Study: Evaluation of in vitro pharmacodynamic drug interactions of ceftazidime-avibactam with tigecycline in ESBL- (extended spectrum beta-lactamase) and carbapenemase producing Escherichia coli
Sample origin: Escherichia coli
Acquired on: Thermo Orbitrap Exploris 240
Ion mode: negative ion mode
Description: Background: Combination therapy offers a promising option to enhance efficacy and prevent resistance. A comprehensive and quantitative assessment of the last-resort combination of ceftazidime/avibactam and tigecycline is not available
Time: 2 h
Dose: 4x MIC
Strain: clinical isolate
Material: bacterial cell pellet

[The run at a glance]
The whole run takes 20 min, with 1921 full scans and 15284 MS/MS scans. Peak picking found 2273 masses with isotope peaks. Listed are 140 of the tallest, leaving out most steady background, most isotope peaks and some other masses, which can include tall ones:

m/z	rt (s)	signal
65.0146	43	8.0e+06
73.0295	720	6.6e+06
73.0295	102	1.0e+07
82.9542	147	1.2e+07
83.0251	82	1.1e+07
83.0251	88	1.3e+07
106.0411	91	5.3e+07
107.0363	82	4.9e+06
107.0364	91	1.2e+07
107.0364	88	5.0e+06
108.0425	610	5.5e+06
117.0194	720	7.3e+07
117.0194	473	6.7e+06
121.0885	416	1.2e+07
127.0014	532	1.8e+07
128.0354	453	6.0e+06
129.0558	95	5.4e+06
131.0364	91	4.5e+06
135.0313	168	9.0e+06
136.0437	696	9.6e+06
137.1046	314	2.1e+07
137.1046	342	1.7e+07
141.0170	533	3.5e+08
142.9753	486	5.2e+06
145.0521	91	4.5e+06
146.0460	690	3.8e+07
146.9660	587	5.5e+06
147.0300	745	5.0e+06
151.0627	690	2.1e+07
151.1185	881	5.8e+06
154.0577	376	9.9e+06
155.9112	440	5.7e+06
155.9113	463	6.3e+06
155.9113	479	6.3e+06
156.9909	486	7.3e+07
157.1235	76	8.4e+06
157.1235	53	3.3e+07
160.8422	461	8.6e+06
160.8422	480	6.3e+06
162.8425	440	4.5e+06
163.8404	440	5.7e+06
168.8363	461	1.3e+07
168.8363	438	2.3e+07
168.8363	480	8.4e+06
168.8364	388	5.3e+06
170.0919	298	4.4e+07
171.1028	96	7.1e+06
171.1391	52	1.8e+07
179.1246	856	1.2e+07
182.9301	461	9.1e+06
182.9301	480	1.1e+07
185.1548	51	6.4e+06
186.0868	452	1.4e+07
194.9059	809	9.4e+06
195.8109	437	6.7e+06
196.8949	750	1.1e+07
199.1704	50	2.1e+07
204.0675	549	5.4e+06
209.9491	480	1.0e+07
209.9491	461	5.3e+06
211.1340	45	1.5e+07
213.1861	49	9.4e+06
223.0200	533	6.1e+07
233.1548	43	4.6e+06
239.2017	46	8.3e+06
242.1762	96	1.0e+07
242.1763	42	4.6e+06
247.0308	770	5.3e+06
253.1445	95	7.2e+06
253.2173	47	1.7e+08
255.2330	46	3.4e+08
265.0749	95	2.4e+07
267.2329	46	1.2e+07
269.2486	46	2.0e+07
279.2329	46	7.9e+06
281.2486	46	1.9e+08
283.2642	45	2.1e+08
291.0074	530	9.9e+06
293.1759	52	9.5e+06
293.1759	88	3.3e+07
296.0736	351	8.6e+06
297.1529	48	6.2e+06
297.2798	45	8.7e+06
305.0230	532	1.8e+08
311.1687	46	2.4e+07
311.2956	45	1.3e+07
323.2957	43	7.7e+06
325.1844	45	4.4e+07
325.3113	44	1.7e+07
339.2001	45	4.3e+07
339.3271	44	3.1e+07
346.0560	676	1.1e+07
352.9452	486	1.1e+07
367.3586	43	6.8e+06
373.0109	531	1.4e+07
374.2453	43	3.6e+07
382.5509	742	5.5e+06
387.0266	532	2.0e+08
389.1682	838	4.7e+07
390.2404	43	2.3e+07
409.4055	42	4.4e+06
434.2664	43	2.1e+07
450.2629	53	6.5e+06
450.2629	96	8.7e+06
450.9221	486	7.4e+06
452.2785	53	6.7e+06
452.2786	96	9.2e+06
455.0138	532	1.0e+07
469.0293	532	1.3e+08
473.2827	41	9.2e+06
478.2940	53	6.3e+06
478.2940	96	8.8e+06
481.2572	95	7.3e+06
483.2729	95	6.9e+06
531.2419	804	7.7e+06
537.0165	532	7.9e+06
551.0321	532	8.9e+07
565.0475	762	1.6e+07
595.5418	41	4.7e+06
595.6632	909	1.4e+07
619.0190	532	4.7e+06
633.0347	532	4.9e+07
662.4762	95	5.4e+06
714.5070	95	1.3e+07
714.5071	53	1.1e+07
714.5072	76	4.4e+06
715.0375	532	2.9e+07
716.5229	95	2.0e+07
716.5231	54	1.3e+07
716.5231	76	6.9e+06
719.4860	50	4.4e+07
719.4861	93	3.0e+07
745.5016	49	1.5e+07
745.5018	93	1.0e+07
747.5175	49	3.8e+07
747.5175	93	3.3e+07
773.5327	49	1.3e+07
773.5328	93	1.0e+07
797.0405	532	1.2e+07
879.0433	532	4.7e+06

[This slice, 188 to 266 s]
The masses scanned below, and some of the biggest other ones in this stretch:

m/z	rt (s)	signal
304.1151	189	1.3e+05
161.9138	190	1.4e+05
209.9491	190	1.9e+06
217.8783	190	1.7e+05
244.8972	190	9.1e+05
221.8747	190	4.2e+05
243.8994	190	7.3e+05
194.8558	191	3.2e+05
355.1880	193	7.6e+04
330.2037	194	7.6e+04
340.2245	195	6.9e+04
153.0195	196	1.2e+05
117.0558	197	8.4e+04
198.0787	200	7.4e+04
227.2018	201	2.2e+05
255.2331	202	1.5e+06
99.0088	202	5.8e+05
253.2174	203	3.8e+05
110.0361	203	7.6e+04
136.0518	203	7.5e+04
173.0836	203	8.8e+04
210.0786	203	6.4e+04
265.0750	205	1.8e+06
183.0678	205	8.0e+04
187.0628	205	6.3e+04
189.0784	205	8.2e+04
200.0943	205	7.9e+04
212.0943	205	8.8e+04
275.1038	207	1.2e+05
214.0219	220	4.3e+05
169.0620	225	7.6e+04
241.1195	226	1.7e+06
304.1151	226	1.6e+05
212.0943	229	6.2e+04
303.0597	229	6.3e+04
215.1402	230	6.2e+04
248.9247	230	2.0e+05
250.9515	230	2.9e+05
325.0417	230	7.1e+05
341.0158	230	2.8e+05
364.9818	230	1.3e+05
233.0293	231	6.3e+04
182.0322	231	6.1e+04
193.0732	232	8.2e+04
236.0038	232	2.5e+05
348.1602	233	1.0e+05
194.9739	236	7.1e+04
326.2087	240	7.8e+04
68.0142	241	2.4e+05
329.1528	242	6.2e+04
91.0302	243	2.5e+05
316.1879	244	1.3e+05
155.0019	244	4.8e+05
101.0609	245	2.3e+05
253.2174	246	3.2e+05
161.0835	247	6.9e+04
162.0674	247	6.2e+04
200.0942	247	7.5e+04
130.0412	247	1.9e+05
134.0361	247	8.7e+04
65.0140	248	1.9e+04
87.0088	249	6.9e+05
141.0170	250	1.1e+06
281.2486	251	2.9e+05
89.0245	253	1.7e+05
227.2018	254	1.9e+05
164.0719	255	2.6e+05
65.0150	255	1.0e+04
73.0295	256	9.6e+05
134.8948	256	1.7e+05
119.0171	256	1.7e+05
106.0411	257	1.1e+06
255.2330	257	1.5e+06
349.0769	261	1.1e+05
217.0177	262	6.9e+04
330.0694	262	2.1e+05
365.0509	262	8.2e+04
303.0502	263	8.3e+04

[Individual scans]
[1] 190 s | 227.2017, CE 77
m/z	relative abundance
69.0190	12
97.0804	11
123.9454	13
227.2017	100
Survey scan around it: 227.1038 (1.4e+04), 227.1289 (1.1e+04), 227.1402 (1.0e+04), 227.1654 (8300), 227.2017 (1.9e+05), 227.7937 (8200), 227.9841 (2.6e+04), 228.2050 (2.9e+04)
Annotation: The ion is C14H27O2-.

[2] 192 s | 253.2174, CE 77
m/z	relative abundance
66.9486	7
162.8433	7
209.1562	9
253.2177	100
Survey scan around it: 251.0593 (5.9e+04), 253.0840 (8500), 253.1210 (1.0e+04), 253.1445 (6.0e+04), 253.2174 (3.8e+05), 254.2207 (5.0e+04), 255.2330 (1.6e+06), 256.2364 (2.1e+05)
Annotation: The ion is C16H29O2-. Possibly formed in the source.

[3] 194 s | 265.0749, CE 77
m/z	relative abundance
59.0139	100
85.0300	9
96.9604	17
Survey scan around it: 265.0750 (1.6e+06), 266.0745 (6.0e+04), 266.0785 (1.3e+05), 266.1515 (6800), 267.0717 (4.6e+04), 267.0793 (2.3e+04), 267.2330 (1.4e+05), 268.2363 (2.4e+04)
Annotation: C10H17O6S-; most likely C10H18O6S as [M-H]-. No structure assigned. This scan alone may not settle the call. Confidence 0.74.
Peak assignments: 96.9604: HO4S-; 85.0300: C4H5O2-; 59.0139: C2H3O2-

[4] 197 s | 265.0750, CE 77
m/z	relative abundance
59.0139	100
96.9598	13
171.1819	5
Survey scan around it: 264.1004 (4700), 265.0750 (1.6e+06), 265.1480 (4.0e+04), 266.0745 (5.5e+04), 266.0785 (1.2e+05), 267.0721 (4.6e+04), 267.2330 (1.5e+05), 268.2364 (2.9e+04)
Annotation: Ion formula probably C10H17O6S-. Confidence 0.73.
Peak assignments: 96.9598: HO4S-; 59.0139: C2H3O2-

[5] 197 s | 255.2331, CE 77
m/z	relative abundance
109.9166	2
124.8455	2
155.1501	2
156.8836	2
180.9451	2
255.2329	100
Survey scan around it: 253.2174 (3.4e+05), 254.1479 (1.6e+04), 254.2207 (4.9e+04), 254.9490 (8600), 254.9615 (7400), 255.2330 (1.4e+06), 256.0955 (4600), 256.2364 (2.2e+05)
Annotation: The ion is C16H31O2-.

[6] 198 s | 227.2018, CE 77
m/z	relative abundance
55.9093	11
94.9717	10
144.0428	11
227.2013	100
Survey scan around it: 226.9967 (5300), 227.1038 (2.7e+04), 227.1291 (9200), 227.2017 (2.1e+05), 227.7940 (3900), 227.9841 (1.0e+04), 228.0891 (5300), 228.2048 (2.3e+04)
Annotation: The ion is C14H27O2-.

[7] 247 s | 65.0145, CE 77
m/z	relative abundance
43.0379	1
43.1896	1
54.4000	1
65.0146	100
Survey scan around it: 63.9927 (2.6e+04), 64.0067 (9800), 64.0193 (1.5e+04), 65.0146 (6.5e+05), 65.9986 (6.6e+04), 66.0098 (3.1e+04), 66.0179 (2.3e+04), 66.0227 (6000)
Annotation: The ion is C3HN2-. Another ion of the same compound would help confirm this.

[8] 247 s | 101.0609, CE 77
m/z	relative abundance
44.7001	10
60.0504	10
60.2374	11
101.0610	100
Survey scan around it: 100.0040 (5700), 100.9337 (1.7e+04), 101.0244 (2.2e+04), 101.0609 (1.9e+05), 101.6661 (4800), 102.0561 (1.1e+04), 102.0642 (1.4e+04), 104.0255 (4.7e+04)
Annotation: The ion is C5H9O2-. This scan alone may not settle the call.

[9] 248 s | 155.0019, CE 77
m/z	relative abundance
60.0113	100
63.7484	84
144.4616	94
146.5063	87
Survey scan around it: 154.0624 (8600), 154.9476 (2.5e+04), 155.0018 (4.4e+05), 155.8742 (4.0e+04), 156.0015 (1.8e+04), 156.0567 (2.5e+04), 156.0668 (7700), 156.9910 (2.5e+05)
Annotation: Ion formula probably C3H7O5S-. This scan alone may not settle the call. Much of the strong signal is not assigned to this ion.

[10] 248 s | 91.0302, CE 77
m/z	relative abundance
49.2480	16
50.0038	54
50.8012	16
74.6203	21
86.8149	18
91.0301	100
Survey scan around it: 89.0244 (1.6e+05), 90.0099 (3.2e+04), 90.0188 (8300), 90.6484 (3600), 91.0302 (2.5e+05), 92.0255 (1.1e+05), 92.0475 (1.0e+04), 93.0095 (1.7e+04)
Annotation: The ion is C5H3N2-. This scan alone may not settle the call.

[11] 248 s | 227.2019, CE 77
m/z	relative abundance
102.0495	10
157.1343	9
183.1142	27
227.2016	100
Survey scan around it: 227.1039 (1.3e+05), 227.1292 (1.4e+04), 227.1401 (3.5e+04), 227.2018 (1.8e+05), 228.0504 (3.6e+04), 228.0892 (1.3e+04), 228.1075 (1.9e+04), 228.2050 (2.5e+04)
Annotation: Ion formula probably C14H27O2-. The spectrum may be mixed.

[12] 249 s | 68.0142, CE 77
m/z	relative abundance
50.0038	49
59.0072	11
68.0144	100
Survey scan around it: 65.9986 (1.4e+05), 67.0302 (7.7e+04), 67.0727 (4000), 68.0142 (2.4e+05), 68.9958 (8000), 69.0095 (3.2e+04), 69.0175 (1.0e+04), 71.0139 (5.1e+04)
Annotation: C3H2NO-; most likely C3H3NO as [M-H]-. No structure assigned. This scan alone may not settle the call. Confidence 0.84.
Candidates for C3H3NO [M-H]-, with the chance of each: 2-aminocycloprop-2-en-1-one, Nc1cc1=O: 0.24; Propiolamide, C#CC(N)=O: 0.07; 1-azabicyclo[1.1.0]butan-2-one, O=C1C2CN12: 0.04; something else: 0.65
Peak assignments: 68.0144: C3H2NO- precursor; 50.0038: C3N-

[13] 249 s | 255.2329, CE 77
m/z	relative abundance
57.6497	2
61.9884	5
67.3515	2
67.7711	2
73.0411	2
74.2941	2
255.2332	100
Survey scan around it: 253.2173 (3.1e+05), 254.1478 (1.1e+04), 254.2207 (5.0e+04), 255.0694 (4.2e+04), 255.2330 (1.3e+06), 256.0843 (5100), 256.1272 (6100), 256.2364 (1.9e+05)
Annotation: The ion is C16H31O2-. This scan alone may not settle the call.

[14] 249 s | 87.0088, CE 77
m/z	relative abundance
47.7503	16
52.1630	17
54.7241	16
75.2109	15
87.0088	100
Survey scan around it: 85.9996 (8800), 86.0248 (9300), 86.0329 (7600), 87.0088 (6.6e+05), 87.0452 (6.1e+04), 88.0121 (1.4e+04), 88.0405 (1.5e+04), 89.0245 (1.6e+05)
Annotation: The ion is C3H3O3-. This scan alone may not settle the call.

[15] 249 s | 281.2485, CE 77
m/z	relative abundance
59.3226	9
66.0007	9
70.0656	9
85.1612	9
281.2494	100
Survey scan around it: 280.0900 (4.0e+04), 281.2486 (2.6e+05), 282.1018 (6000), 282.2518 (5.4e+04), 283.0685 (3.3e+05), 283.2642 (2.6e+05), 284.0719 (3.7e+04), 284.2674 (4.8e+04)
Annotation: Ion formula probably C18H33O2-. This scan alone may not settle the call.

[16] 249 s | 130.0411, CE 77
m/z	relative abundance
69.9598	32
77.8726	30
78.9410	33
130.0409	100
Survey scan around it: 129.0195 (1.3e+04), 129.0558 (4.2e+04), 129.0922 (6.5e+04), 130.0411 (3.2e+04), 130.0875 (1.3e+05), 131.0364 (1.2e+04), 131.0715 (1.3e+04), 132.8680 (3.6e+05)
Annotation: The ion is C7H4N3-. This scan alone may not settle the call. The spectrum may be mixed.

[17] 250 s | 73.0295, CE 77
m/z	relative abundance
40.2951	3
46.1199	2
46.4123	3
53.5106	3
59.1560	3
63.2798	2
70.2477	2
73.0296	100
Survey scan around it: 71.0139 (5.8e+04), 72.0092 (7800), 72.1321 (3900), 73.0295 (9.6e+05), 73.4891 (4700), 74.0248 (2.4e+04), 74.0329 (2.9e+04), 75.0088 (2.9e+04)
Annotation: Ion formula probably C3H5O2-. This scan alone may not settle the call.

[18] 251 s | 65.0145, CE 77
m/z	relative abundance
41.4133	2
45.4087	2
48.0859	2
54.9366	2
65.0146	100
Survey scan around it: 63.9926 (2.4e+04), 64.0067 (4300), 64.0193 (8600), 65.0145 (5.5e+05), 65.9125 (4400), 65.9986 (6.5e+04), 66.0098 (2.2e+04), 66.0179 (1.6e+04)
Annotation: Ion formula probably C3HN2-. This scan alone may not settle the call.

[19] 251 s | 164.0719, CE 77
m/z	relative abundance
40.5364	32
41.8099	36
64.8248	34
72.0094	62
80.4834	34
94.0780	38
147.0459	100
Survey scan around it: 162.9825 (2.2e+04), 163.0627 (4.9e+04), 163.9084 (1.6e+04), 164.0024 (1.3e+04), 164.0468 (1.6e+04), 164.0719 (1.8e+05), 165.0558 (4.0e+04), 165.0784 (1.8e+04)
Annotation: C9H10NO2-; most likely C9H11NO2 as [M-H]-. No structure assigned. Confidence 0.81.
Candidates for C9H11NO2 [M-H]-, with the chance of each: Phenylalanine, NC(Cc1ccccc1)C(=O)O: 0.36; something else: 0.64
Peak assignments: 147.0459: C9H7O2-; 72.0094: C2H2NO2-

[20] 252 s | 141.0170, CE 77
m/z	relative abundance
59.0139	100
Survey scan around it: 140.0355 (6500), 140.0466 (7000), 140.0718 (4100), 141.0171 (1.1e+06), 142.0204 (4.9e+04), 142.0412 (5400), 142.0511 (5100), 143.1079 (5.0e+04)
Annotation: Ion formula probably C4H6NaO4-. Another ion of the same compound would help confirm this. Confidence 0.73.
Peak assignments: 59.0139: C2H3O2-

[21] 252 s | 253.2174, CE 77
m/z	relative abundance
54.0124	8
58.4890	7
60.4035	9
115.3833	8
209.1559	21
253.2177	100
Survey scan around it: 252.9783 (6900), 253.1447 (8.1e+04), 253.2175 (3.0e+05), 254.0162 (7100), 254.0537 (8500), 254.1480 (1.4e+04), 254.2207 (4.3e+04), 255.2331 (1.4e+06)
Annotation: The ion is C16H29O2-. This scan alone may not settle the call.

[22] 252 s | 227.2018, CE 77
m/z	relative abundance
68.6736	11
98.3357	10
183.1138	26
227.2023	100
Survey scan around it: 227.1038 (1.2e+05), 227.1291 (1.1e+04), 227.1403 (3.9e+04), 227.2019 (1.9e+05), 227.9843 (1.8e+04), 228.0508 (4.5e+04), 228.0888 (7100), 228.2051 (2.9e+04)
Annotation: The ion is C14H27O2-. This scan alone may not settle the call.

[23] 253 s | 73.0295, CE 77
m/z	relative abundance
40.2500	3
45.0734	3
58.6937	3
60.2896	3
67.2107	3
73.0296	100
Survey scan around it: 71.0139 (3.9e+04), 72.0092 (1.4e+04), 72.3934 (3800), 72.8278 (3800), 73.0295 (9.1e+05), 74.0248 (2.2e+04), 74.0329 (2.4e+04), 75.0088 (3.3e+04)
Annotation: Ion formula probably C3H5O2-. This scan alone may not settle the call.

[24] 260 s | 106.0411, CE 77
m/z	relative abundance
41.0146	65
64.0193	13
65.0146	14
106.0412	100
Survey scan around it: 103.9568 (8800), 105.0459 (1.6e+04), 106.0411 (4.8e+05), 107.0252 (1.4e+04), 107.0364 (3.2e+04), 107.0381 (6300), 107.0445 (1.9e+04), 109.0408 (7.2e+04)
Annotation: C5H4N3-; most likely C5H5N3 as [M-H]-. No structure assigned. Confidence 0.90.
Candidates for C5H5N3 [M-H]-, with the chance of each: 5-ethynyl-1H-imidazol-2-amine, C#Cc1cnc(N)[nH]1: 0.11; CC(CC#N)=NC#N (in silico): 0.04; something else: 0.85
Peak assignments: 106.0412: C5H4N3- precursor; 65.0146: C3HN2-; 64.0193: C4H2N-

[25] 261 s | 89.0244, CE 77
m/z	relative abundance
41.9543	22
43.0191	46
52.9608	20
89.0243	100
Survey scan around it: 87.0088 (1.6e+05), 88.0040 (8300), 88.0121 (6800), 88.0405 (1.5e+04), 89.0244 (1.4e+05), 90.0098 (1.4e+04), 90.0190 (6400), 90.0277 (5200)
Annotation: The ion is C3H5O3-. Possibly formed in the source. Confidence 1.00.
Peak assignments: 89.0243: C3H5O3- precursor; 43.0191: C2H3O-

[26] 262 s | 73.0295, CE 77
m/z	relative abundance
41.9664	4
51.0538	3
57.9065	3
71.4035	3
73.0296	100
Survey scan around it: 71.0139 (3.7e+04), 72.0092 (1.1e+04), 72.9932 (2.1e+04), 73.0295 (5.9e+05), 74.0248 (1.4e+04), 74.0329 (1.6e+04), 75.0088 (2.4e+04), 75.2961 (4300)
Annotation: The ion is C3H5O2-.

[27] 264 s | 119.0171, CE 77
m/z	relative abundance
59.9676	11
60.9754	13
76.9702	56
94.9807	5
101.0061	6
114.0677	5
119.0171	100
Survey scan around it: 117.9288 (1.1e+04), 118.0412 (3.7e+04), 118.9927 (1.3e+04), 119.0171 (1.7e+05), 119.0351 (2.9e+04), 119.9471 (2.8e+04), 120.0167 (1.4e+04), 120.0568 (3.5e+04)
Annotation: Ion formula probably C4H7O2S-. Confidence 0.51. Likely class: Sulfonyls.
Peak assignments: 119.0171: C4H7O2S- precursor; 101.0061: C4H5OS-; 76.9702: CHO2S-; 60.9754: CHOS-

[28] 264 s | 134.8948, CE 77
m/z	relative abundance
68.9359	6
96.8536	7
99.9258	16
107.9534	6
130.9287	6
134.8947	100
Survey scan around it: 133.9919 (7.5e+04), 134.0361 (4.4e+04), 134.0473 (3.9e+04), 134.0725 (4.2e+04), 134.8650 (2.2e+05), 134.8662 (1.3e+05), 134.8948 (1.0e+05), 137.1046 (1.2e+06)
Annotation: Reads as inorganic or metal-containing ion. Confidence 0.65. The spectrum may be mixed.

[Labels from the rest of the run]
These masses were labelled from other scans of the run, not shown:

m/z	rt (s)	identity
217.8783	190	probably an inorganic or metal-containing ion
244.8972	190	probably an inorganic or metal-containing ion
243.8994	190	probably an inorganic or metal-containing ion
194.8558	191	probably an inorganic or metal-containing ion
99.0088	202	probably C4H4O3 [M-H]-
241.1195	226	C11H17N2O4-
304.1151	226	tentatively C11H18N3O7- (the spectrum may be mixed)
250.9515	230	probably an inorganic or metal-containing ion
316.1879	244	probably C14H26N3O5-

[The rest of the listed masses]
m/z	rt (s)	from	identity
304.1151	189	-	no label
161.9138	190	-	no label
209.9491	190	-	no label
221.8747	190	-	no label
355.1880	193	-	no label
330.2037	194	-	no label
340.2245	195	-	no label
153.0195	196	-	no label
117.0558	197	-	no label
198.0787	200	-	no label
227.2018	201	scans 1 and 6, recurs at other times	probably C14H27O2- (perhaps background, or a peak's tail)
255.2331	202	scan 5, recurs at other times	probably C16H31O2- (perhaps background, or a peak's tail)
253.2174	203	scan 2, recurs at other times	probably C16H29O2- (perhaps background, or a peak's tail)
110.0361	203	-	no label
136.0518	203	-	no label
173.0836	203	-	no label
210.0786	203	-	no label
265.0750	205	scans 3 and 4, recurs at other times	probably C10H18O6S [M-H]- (perhaps background, or a peak's tail)
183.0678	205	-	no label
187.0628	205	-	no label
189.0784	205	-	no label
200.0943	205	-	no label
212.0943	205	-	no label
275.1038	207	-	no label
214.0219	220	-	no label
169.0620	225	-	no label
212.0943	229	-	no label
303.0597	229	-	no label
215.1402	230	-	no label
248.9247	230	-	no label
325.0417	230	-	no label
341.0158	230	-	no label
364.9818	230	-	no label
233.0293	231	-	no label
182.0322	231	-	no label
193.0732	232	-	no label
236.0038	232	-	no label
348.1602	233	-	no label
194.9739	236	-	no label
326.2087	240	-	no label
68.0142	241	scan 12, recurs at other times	probably C3H3NO [M-H]- (perhaps background, or a peak's tail)
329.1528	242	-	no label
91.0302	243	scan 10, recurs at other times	probably C5H3N2- (perhaps background, or a peak's tail)
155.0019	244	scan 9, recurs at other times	tentatively C3H7O5S- (the spectrum may be mixed) (perhaps background, or a peak's tail)
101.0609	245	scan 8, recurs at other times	probably C5H9O2- (perhaps background, or a peak's tail)
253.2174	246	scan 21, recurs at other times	probably C16H29O2- (perhaps background, or a peak's tail)
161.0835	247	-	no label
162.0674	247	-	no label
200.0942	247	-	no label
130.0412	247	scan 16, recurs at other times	probably C7H4N3- (the spectrum may be mixed) (perhaps background, or a peak's tail)
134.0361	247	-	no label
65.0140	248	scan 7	probably C3HN2-
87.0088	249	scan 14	probably C3H3O3-
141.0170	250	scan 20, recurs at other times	tentatively C4H6NaO4- (perhaps background, or a peak's tail)
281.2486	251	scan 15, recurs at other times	tentatively C18H33O2- (perhaps background, or a peak's tail)
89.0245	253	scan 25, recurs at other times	C3H5O3- (perhaps background, or a peak's tail)
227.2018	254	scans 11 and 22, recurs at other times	tentatively C14H27O2- (the spectrum may be mixed) (perhaps background, or a peak's tail)
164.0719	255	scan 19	probably C9H11NO2 [M-H]-
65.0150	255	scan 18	tentatively C3HN2-
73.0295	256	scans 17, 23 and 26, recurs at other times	tentatively C3H5O2- (perhaps background, or a peak's tail)
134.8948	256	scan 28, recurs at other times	probably an inorganic or metal-containing ion (perhaps background, or a peak's tail)
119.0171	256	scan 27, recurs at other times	tentatively C4H7O2S- (perhaps background, or a peak's tail)
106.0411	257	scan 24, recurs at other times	probably C5H5N3 [M-H]- (perhaps background, or a peak's tail)
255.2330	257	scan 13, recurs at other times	probably C16H31O2- (perhaps background, or a peak's tail)
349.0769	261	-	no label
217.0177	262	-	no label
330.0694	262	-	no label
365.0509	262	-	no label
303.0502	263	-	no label